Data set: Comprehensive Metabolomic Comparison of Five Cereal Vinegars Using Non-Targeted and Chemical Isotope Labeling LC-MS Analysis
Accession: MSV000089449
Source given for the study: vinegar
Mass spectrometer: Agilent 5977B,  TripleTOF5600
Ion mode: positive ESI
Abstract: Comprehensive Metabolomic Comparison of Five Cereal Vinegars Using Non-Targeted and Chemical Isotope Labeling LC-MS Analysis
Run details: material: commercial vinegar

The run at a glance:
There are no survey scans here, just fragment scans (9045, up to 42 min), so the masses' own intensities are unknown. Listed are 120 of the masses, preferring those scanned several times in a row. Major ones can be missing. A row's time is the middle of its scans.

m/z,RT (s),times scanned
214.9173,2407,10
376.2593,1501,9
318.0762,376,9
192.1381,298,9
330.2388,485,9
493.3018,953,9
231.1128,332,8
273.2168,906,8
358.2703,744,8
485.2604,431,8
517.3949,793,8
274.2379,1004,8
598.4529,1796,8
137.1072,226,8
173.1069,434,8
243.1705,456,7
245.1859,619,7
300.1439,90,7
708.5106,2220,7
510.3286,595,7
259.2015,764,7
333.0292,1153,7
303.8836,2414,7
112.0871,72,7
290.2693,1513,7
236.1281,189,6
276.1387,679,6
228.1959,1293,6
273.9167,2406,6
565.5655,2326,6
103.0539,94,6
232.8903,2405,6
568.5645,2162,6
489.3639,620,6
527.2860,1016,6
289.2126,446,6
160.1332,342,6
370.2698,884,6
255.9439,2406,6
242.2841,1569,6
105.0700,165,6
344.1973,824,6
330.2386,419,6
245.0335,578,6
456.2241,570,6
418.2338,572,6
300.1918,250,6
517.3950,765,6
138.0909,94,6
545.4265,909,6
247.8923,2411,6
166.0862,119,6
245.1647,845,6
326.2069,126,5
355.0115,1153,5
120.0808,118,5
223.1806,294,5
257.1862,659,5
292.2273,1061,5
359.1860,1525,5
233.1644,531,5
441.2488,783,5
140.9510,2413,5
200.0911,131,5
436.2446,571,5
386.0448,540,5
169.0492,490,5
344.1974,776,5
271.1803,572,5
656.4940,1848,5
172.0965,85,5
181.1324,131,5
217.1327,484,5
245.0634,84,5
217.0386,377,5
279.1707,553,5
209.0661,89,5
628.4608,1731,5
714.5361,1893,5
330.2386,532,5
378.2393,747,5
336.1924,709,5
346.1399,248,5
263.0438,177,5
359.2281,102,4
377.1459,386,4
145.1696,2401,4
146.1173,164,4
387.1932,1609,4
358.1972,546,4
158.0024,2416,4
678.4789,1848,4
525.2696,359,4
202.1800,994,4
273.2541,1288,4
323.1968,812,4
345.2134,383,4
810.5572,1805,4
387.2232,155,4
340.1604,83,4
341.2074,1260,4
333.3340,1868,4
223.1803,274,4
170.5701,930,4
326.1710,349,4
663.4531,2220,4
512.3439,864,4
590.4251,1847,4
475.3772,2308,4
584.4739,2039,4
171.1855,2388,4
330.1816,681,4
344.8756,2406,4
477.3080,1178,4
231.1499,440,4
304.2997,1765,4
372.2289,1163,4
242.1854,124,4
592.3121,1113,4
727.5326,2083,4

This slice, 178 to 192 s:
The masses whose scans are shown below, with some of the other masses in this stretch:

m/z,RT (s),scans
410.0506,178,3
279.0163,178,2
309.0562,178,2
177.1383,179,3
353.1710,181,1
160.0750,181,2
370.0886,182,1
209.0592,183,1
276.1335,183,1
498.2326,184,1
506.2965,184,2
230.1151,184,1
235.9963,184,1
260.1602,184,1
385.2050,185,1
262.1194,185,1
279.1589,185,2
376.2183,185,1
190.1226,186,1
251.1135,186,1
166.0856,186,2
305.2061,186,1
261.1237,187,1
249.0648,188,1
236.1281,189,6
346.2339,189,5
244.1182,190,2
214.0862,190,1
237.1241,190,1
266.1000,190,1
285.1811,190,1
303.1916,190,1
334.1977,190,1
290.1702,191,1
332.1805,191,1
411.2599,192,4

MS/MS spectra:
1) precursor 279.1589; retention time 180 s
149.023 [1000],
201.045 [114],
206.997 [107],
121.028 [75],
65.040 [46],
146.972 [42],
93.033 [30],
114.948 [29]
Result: Tentatively Dibutyl phthalate, CCCCOC(=O)c1ccccc1C(=O)OCCCC or a related isomer (C16H22O4, [M+H]+).
Peaks: 121.028 C7H5O2+; 149.023 C8H5O3+

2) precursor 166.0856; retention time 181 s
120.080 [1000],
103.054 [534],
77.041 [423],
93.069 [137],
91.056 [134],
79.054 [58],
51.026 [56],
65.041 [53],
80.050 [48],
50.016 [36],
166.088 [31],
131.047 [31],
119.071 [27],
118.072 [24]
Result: [M+H]+, C9H11NO2, C(c1ccccc1)C(N)C(=O)O, Phenylalanine [level 2] Stereochemistry is not determined. Class: Organic acids and derivatives / Carboxylic acids and derivatives.
Peaks: 79.054 C6H7+ (piece *c1ccccc1); 93.069 C7H9+ (piece *Cc1ccccc1); 103.054 C8H7+ loss of CH5NO2; 120.080 C8H10N+ phenylalanine immonium; 166.088 C9H12NO2+ precursor

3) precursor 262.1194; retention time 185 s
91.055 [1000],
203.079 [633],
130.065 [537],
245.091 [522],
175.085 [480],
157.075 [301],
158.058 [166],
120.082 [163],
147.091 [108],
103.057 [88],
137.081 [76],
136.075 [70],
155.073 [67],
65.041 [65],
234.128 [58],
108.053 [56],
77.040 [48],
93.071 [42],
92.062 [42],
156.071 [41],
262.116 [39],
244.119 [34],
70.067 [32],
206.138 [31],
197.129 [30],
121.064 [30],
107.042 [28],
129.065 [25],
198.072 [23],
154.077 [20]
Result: By mass alone: 130.065 C9H8N+, 120.082 C8H10N+, 91.055 C7H7+. Possible markers: 130.065 (indole methylene), 120.082 (phenylalanine immonium), 91.055 (benzyl or tropylium).

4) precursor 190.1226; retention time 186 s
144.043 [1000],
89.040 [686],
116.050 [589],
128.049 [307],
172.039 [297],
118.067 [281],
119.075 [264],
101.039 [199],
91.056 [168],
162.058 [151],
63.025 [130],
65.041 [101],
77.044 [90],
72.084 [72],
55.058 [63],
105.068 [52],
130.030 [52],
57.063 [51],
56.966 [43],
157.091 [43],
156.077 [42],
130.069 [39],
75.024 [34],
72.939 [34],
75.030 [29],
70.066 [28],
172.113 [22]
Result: Ion formula probably C12H16NO+. Possibly formed in the source.

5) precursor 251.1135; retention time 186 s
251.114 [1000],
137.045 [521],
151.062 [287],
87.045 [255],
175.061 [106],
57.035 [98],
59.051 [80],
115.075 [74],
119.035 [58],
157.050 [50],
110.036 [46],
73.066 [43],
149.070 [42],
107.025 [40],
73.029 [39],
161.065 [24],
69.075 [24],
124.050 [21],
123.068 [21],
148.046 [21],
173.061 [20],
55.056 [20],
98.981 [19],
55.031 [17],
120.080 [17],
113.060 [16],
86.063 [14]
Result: C11H15N4O3+; most likely C11H14N4O3 as [M+H]+. No structure assigned.
Peaks: 73.029 C3H5O2+; 87.045 C4H7O2+; 107.025 C5H3N2O+; 110.036 C4H4N3O+; 115.075 C6H11O2+; 119.035 C5H3N4+; 123.068 C5H7N4+; 137.045 C5H5N4O+; 151.062 C6H7N4O+; 157.050 C8H5N4+; 175.061 C8H7N4O+ loss of C3H8O2; 251.114 C11H15N4O3+ precursor
Ranked candidates for C11H14N4O3 [M+H]+: Aristeromycin M, CC1CC(n2cnc3c(=O)[nH]cnc32)C(O)C1O, p=0.06; CC1CC(n2cnc3c(=O)[nH]cnc32)OC1CO, p=0.06; CC1CC(CO)OC1n1cnc2c(=O)[nH]cnc21, p=0.04; something else, p=0.84

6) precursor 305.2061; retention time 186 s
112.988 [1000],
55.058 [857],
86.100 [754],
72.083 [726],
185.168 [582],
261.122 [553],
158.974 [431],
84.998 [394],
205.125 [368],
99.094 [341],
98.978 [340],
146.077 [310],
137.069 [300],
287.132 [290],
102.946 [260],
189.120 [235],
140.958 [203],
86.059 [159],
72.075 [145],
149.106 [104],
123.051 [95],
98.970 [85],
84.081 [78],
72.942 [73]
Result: By mass alone: 86.059 C4H8NO+, 84.081 C5H10N+.

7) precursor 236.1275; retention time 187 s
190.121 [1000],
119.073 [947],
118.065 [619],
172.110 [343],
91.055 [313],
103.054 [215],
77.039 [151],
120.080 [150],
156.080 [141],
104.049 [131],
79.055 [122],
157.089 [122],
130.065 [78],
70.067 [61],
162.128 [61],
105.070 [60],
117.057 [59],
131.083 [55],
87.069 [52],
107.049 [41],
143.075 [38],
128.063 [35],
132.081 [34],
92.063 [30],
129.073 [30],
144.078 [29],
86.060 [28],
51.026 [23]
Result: C13H18NO3+; most likely C13H17NO3 as [M+H]+. No structure assigned. Class: Carboxylic acids and derivatives.
Peaks: 77.039 C6H5+; 79.055 C6H7+; 91.055 C7H7+; 103.054 C8H7+; 104.049 C7H6N+; 105.070 C8H9+; 107.049 C7H7O+; 118.065 C8H8N+; 119.073 C8H9N+•; 120.080 C8H10N+; 130.065 C9H8N+; 156.080 C11H10N+; 157.089 C11H11N+•; 162.128 C11H16N+ loss of C2H2O3
Ranked candidates for C13H17NO3 [M+H]+: CC(=O)C(C)NC(Cc1ccccc1)C(=O)O (in silico), p=0.19; something else, p=0.81

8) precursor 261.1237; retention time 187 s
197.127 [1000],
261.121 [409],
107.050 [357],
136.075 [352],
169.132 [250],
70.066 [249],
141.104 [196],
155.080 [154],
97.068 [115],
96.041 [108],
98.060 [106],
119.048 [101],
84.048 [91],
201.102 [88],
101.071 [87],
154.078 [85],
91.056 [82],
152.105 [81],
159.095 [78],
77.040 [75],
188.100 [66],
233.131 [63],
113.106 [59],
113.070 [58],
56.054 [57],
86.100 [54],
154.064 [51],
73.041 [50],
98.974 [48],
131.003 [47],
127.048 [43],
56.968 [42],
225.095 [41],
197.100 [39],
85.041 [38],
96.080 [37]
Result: Composition C14H17N2O3+; not identified further.

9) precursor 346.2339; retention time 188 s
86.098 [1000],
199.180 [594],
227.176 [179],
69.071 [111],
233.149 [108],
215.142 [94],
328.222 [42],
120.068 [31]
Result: Composition C16H32N3O5+; not identified further. Some main peaks are unassigned, so the spectrum may be mixed.

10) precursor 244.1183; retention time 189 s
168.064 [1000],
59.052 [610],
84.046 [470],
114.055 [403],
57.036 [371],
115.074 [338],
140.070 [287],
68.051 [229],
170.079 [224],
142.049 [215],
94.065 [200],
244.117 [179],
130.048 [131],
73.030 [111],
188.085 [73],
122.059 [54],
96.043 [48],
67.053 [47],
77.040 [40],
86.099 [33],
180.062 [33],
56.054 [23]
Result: By mass alone: 114.055 C5H8NO2+, 94.065 C6H8N+, 84.046 C4H6NO+, 68.051 C4H6N+. Possible markers: 84.046 (glutamate or glutamine fragment).

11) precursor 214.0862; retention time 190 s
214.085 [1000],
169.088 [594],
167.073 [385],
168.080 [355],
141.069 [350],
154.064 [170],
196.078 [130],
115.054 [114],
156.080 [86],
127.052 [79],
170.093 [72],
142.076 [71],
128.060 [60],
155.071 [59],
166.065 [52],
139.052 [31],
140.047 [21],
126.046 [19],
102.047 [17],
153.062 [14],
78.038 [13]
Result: By mass alone: 155.071 C8H11O3+, 115.054 C9H7+.

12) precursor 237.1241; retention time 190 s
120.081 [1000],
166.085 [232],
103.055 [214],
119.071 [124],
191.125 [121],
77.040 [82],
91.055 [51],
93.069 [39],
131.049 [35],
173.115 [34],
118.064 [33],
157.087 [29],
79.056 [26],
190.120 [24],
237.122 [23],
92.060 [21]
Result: C12H17N2O3+; most likely C12H16N2O3 as [M+H]+. No structure assigned. Class: Carboxylic acids and derivatives.
Peaks: 91.055 C7H7+; 103.055 C8H7+; 119.071 C5H11O3+; 120.081 C8H10N+; 237.122 C12H17N2O3+ precursor
Ranked candidates for C12H16N2O3 [M+H]+: 2-(ethylcarbamoylamino)-3-phenylpropanoic acid, CCNC(=O)NC(Cc1ccccc1)C(=O)O, p=0.14; Ala-phe, CC(N)C(=O)NC(Cc1ccccc1)C(=O)O, p=0.11; beta-Ala-Phe, NCCC(=O)NC(Cc1ccccc1)C(=O)O, p=0.05; something else, p=0.70

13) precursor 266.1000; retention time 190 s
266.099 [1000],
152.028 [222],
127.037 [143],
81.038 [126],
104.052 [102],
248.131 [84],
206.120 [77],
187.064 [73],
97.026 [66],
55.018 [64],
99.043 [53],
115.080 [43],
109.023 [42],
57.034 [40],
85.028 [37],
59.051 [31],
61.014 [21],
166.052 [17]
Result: By mass alone: 57.034 C3H5O+, 55.018 C3H3O+.

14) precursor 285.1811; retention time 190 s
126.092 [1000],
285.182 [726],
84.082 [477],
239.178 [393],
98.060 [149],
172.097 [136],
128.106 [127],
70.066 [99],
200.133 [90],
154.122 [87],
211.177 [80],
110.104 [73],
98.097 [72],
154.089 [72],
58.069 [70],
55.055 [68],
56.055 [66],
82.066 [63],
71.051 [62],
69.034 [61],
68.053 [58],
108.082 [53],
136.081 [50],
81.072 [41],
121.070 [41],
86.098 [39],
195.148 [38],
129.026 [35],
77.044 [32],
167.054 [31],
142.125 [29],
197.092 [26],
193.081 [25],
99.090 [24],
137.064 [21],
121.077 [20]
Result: C14H25N2O4+; most likely C14H24N2O4 as [M+H]+. No structure assigned. Class: Carboxylic acids and derivatives.
Peaks: 55.055 C4H7+; 69.034 C4H5O+; 70.066 C4H8N+; 82.066 C5H8N+; 84.082 C5H10N+; 98.060 C5H8NO+; 98.097 C6H12N+; 108.082 C7H10N+; 126.092 C7H12NO+; 154.122 C9H16NO+; 172.097 C8H14NO3+; 285.182 C14H25N2O4+ precursor

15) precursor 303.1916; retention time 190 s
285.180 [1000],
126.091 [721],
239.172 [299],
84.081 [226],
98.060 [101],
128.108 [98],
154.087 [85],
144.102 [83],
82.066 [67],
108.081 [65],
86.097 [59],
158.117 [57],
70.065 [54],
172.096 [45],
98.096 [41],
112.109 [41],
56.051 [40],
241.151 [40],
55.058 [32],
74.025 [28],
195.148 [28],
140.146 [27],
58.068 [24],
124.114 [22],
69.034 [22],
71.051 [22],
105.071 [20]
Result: C14H27N2O5+; most likely C14H26N2O5 as [M+H]+. No structure assigned.
Peaks: 70.065 C4H8N+; 82.066 C5H8N+; 84.081 C5H10N+; 86.097 C5H12N+; 98.060 C5H8NO+; 98.096 C6H12N+; 108.081 C7H10N+; 126.091 C7H12NO+; 128.108 C7H14NO+; 144.102 C7H14NO2+; 154.087 C8H12NO2+; 158.117 C8H16NO2+; 172.096 C8H14NO3+; 285.180 C14H25N2O4+ loss of H2O

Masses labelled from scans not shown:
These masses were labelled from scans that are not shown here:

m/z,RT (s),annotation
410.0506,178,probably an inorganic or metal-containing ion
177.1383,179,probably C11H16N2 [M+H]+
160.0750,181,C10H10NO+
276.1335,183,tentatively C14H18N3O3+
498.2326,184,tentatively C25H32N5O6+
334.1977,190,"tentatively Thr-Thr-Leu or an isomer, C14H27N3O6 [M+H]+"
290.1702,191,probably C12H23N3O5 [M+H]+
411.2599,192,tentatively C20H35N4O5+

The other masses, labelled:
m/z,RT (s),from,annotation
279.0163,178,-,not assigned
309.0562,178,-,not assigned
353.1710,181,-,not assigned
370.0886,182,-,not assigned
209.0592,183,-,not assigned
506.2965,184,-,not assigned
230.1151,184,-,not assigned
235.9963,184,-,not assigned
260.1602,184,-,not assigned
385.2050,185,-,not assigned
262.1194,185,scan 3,not assigned
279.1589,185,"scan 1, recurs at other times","tentatively Dibutyl phthalate or an isomer, C16H22O4 [M+H]+, usually a lab contaminant (perhaps background, or a peak's tail)"
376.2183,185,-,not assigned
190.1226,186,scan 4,tentatively C12H16NO+
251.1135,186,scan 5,probably C11H14N4O3 [M+H]+
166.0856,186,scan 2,"putatively Phenylalanine, C9H11NO2 [M+H]+"
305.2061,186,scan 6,not assigned
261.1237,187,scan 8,probably C14H17N2O3+
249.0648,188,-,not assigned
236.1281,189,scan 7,probably C13H17NO3 [M+H]+
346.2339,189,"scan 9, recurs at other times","probably C16H32N3O5+ (the spectrum may be mixed) (perhaps background, or a peak's tail)"
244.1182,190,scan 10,not assigned
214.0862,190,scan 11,not assigned
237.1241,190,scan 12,probably C12H16N2O3 [M+H]+
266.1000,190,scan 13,not assigned
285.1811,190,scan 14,probably C14H24N2O4 [M+H]+
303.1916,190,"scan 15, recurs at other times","probably C14H26N2O5 [M+H]+ (perhaps background, or a peak's tail)"
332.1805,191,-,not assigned